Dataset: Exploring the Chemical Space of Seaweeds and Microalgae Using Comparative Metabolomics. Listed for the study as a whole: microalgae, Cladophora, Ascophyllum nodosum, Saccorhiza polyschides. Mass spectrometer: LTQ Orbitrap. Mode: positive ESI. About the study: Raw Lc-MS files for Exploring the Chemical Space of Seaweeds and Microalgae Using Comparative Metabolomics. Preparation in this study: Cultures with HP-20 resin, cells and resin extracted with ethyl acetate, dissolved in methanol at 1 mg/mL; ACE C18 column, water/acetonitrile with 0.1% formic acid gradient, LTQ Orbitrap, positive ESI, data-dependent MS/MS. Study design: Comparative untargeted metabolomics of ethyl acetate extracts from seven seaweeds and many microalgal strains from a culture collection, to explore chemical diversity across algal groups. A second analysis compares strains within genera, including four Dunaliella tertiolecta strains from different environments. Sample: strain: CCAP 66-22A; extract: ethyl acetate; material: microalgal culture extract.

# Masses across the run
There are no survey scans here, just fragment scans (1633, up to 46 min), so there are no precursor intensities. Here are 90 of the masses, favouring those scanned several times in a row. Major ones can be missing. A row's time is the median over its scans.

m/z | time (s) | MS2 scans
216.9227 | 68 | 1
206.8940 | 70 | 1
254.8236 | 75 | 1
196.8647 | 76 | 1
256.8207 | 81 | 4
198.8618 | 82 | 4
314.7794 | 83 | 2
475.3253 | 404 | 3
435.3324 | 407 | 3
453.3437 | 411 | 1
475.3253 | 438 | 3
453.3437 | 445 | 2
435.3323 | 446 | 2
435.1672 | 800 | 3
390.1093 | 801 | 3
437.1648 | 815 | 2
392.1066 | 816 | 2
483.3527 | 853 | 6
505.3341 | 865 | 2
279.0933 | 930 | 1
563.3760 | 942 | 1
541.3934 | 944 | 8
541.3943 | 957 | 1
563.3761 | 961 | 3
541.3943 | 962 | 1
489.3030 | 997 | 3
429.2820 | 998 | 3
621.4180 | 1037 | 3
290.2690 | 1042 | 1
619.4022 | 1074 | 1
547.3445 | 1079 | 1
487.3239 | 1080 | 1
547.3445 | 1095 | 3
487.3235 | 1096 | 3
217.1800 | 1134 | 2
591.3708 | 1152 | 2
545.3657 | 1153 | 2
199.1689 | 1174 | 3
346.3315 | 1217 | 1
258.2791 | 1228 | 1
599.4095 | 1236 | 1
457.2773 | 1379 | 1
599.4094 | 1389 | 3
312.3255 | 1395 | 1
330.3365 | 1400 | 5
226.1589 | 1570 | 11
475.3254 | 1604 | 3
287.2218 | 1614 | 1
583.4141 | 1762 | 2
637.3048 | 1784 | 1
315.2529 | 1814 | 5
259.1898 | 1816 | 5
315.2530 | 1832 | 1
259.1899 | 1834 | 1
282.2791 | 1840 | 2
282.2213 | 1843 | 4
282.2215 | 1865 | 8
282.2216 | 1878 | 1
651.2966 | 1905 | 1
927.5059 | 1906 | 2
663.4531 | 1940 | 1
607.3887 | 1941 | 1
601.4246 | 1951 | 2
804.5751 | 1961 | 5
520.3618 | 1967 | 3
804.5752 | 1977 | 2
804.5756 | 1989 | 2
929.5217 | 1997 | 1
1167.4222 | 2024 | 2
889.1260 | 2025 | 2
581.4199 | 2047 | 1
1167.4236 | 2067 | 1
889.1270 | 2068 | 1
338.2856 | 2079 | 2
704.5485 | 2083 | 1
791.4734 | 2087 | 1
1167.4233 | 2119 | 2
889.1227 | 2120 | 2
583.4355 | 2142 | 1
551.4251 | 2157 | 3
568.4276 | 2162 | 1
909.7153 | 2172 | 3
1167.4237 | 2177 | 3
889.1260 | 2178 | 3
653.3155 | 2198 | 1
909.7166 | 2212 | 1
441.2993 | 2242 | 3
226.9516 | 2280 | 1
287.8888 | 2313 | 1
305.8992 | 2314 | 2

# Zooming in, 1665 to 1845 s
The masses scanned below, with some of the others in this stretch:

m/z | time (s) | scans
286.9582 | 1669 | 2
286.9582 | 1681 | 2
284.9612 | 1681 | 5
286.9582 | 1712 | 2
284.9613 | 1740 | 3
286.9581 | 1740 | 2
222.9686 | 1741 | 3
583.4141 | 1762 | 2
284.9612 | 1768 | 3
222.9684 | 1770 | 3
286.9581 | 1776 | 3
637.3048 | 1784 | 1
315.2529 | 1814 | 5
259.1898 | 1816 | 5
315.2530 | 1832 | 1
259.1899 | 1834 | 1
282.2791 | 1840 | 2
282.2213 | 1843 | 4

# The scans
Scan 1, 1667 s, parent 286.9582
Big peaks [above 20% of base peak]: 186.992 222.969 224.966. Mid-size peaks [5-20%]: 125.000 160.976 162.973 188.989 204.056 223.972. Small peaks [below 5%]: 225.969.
Tentative composition C6H13Cl3O4P+. The selected precursor is its M+2 isotope peak.

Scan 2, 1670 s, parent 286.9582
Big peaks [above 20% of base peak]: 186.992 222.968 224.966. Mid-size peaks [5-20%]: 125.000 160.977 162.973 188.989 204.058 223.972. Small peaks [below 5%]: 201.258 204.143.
Ion formula C6H13Cl3O4P+; adduct and structure open. The selected precursor is its M+2 isotope peak.

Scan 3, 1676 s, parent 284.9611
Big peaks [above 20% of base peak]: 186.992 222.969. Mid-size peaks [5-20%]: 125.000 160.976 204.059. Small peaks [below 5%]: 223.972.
[M+H]+ of C6H12Cl3O4P; a weak lead is Tris(2-chloroethyl) phosphate, O=P(OCCCl)(OCCCl)OCCCl or something close to it.
Structure candidates for C6H12Cl3O4P [M+H]+, most likely first: Tris(2-chloroethyl) phosphate, O=P(OCCCl)(OCCCl)OCCCl: 0.42; none of these: 0.58

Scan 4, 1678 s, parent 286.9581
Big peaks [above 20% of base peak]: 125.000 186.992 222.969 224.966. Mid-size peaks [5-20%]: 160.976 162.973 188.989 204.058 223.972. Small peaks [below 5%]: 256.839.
Tentative composition C6H13Cl3O4P+. The selected precursor is its M+2 isotope peak.

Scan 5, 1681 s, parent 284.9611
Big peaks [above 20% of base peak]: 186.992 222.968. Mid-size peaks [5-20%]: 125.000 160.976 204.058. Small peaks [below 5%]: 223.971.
[M+H]+ of C6H12Cl3O4P; a weak lead is Tris(2-chloroethyl) phosphate, O=P(OCCCl)(OCCCl)OCCCl or something close to it.
Structure candidates for C6H12Cl3O4P [M+H]+, most likely first: Tris(2-chloroethyl) phosphate, O=P(OCCCl)(OCCCl)OCCCl: 0.42; none of these: 0.58

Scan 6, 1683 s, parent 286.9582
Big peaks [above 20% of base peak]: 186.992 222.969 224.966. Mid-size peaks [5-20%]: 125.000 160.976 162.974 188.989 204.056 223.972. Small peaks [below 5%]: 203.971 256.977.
Tentative composition C6H13Cl3O4P+. The selected precursor is its M+2 isotope peak.

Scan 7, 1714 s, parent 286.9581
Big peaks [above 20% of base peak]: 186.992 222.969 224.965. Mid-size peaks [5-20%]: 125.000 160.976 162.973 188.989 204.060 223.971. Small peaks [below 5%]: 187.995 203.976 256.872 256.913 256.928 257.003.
Tentative composition C6H13Cl3O4P+. The selected precursor is its M+2 isotope peak.

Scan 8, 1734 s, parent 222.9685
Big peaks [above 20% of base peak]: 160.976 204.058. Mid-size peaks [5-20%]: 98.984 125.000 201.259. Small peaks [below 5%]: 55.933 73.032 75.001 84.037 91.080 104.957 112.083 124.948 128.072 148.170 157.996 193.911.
[M+H]+ of C4H9Cl2O4P; a weak lead is Bis(2-chloroethyl) phosphate, O=P(O)(OCCCl)OCCCl or something close to it. A better scan would help confirm this.
Structure candidates for C4H9Cl2O4P [M+H]+, most likely first: Bis(2-chloroethyl) phosphate, O=P(O)(OCCCl)OCCCl: 0.27; none of these: 0.73

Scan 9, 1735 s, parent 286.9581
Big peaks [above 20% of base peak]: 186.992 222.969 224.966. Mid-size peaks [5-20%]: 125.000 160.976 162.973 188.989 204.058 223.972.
Tentative composition C6H13Cl3O4P+. The selected precursor is its M+2 isotope peak.

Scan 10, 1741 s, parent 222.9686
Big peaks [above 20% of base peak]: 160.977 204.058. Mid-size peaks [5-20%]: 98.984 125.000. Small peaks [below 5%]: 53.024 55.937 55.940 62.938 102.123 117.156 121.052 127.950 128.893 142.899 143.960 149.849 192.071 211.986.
Tentative composition C4H10Cl2O4P+. Possibly formed in the source.

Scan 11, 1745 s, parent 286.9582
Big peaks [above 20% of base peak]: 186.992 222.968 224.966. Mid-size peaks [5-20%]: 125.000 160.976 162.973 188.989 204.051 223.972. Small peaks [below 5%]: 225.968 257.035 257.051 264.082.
Reads as inorganic or metal-containing ion.

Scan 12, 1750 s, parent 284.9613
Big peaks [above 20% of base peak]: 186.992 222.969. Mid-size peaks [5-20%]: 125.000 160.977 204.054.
Tentative composition C6H13Cl3O4P+. The call may need more than this one scan.

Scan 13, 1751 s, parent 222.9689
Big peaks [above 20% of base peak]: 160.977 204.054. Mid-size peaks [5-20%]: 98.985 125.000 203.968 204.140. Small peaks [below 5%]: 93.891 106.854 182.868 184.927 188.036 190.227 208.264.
Tentative composition C4H10Cl2O4P+. A better scan would help confirm this.

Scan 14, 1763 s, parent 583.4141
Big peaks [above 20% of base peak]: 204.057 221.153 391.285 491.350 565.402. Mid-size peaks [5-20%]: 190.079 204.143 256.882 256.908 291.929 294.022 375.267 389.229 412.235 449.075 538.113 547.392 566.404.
Losses from the precursor: H2O to 565.402, 2 H2O to 547.392.

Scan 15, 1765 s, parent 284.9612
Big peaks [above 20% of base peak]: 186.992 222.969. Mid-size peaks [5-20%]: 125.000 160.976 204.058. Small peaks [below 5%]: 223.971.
Tentative composition C6H13Cl3O4P+. The call may need more than this one scan.
Structure candidates for C6H12Cl3O4P [M+H]+, most likely first: Tris(2-chloroethyl) phosphate, O=P(OCCCl)(OCCCl)OCCCl: 0.51; none of these: 0.49

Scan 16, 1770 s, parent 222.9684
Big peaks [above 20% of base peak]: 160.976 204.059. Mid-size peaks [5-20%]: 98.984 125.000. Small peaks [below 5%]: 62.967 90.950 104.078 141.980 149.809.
Tentative composition C4H10Cl2O4P+. Possibly formed in the source.

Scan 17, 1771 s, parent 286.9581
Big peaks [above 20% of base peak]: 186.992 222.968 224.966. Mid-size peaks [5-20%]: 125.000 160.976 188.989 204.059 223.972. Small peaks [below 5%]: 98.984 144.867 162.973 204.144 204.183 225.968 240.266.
Tentative composition C6H13Cl3O4P+. The selected precursor is its M+2 isotope peak.

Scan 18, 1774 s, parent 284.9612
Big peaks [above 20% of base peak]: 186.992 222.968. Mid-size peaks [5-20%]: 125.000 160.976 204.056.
Tentative composition C6H13Cl3O4P+. The call may need more than this one scan.
Structure candidates for C6H12Cl3O4P [M+H]+, most likely first: Tris(2-chloroethyl) phosphate, O=P(OCCCl)(OCCCl)OCCCl: 0.51; none of these: 0.49

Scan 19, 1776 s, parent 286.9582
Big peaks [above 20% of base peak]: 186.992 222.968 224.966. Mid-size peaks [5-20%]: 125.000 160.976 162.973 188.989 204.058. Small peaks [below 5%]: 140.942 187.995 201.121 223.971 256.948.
Reads as inorganic or metal-containing ion.

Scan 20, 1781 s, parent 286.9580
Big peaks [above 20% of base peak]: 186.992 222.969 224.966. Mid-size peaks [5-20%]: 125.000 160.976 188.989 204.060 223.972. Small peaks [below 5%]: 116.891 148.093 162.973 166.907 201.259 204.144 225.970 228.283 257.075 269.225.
Reads as inorganic or metal-containing ion.

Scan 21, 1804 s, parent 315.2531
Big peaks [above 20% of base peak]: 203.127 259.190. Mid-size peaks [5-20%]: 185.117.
[M+H]+ of C18H34O4, probably Dibutyl sebacate, CCCCOC(=O)CCCCCCCCC(=O)OCCCC. Class: Fatty Acyls.
Structure candidates for C18H34O4 [M+H]+, most likely first: Dibutyl sebacate, CCCCOC(=O)CCCCCCCCC(=O)OCCCC: 0.87; none of these: 0.13
Peak formulas, by exact mass: 259.190 C14H27O4+ (piece *OC(=O)CCCCCCCCC(=O)OCCCC); 203.127 C10H19O4+; 185.117 C10H17O3+

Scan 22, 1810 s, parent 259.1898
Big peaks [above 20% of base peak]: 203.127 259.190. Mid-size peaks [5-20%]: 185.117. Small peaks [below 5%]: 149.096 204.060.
Tentative composition C14H27O4+. A better scan would help confirm this.
Peak formulas, by exact mass: 259.190 precursor; 203.127 C10H19O4+ loss of C4H8; 185.117 C10H17O3+ loss of C4H10O

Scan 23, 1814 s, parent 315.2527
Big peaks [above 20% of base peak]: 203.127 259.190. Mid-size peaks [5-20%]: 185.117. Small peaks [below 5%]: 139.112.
[M+H]+ of C18H34O4, probably Dibutyl sebacate, CCCCOC(=O)CCCCCCCCC(=O)OCCCC.
Structure candidates for C18H34O4 [M+H]+, most likely first: Dibutyl sebacate, CCCCOC(=O)CCCCCCCCC(=O)OCCCC: 0.87; none of these: 0.13
Peak formulas, by exact mass: 259.190 C14H27O4+ (piece *OC(=O)CCCCCCCCC(=O)OCCCC); 203.127 C10H19O4+; 185.117 C10H17O3+

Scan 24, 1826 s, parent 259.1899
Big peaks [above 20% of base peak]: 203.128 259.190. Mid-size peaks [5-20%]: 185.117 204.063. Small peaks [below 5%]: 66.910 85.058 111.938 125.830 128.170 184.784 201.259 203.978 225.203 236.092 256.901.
Tentative composition C14H27O4+. A better scan would help confirm this.
Structure candidates for C14H26O4 [M+H]+, most likely first: Diisobutyl adipate, CC(C)COC(=O)CCCCC(=O)OCC(C)C: 0.07; dibutyladipate, CCCCOC(=O)CCCCC(=O)OCCCC: 0.05; none of these: 0.88
Peak formulas, by exact mass: 259.190 precursor; 203.128 C10H19O4+ loss of C4H8; 185.117 C10H17O3+ loss of C4H10O

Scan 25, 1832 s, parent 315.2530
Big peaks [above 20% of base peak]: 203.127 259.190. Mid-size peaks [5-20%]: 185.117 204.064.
[M+H]+ of C18H34O4, probably Dibutyl sebacate, CCCCOC(=O)CCCCCCCCC(=O)OCCCC.
Structure candidates for C18H34O4 [M+H]+, most likely first: Dibutyl sebacate, CCCCOC(=O)CCCCCCCCC(=O)OCCCC: 0.87; none of these: 0.13
Peak formulas, by exact mass: 259.190 C14H27O4+ (piece *OC(=O)CCCCCCCCC(=O)OCCCC); 203.127 C10H19O4+; 185.117 C10H17O3+

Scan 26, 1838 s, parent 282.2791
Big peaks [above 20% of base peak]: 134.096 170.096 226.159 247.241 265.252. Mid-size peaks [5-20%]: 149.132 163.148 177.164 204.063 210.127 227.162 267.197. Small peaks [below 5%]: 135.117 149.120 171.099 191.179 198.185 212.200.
Ion formula C18H36NO+; adduct and structure open.

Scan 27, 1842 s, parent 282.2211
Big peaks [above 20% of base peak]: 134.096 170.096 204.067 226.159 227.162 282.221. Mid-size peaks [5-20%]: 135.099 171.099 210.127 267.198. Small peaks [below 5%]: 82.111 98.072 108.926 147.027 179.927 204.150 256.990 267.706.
Likely formula C20H27N ([M+H]+, ion C20H28N+). A better scan would help confirm this.
Peak formulas, by exact mass: 282.221 precursor; 226.159 C16H20N+ loss of C4H8; 210.127 C15H16N+ loss of C5H12; 170.096 C12H12N+; 134.096 C9H12N+

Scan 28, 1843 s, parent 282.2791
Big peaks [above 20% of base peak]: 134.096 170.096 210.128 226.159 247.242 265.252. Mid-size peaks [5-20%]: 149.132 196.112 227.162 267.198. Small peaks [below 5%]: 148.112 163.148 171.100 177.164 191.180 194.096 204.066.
Ion formula C18H36NO+; adduct and structure open.

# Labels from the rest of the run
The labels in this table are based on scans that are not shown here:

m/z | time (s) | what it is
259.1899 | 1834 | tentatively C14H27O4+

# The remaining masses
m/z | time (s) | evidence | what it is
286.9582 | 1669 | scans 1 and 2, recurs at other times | perhaps an isotope peak of C6H13Cl3O4P+ (perhaps background, or a peak's tail)
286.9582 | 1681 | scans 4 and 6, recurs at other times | perhaps an isotope peak of C6H13Cl3O4P+ (perhaps background, or a peak's tail)
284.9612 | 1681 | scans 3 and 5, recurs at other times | tentatively Tris(2-chloroethyl) phosphate or an isomer, C6H12Cl3O4P [M+H]+, usually a lab contaminant (perhaps background, or a peak's tail)
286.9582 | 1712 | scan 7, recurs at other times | perhaps an isotope peak of C6H13Cl3O4P+ (perhaps background, or a peak's tail)
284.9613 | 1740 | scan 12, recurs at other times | tentatively C6H13Cl3O4P+ (perhaps background, or a peak's tail)
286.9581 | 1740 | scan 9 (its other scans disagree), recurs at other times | perhaps an isotope peak of C6H13Cl3O4P+ (perhaps background, or a peak's tail)
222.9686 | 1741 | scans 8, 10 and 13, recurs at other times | tentatively Bis(2-chloroethyl) phosphate or an isomer, C4H9Cl2O4P [M+H]+, usually a lab contaminant (perhaps background, or a peak's tail)
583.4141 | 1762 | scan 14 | unassigned
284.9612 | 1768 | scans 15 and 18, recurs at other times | tentatively C6H13Cl3O4P+ (perhaps background, or a peak's tail)
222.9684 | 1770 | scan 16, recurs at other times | tentatively C4H10Cl2O4P+ (perhaps background, or a peak's tail)
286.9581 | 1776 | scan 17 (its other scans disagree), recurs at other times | perhaps an isotope peak of C6H13Cl3O4P+ (perhaps background, or a peak's tail)
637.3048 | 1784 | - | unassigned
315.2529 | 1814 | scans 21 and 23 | likely Dibutyl sebacate, C18H34O4 [M+H]+, usually a lab contaminant
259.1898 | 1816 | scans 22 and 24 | tentatively C14H27O4+
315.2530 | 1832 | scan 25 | likely Dibutyl sebacate, C18H34O4 [M+H]+, usually a lab contaminant
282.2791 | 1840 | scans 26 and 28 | probably C18H36NO+
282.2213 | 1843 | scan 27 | probably C20H27N [M+H]+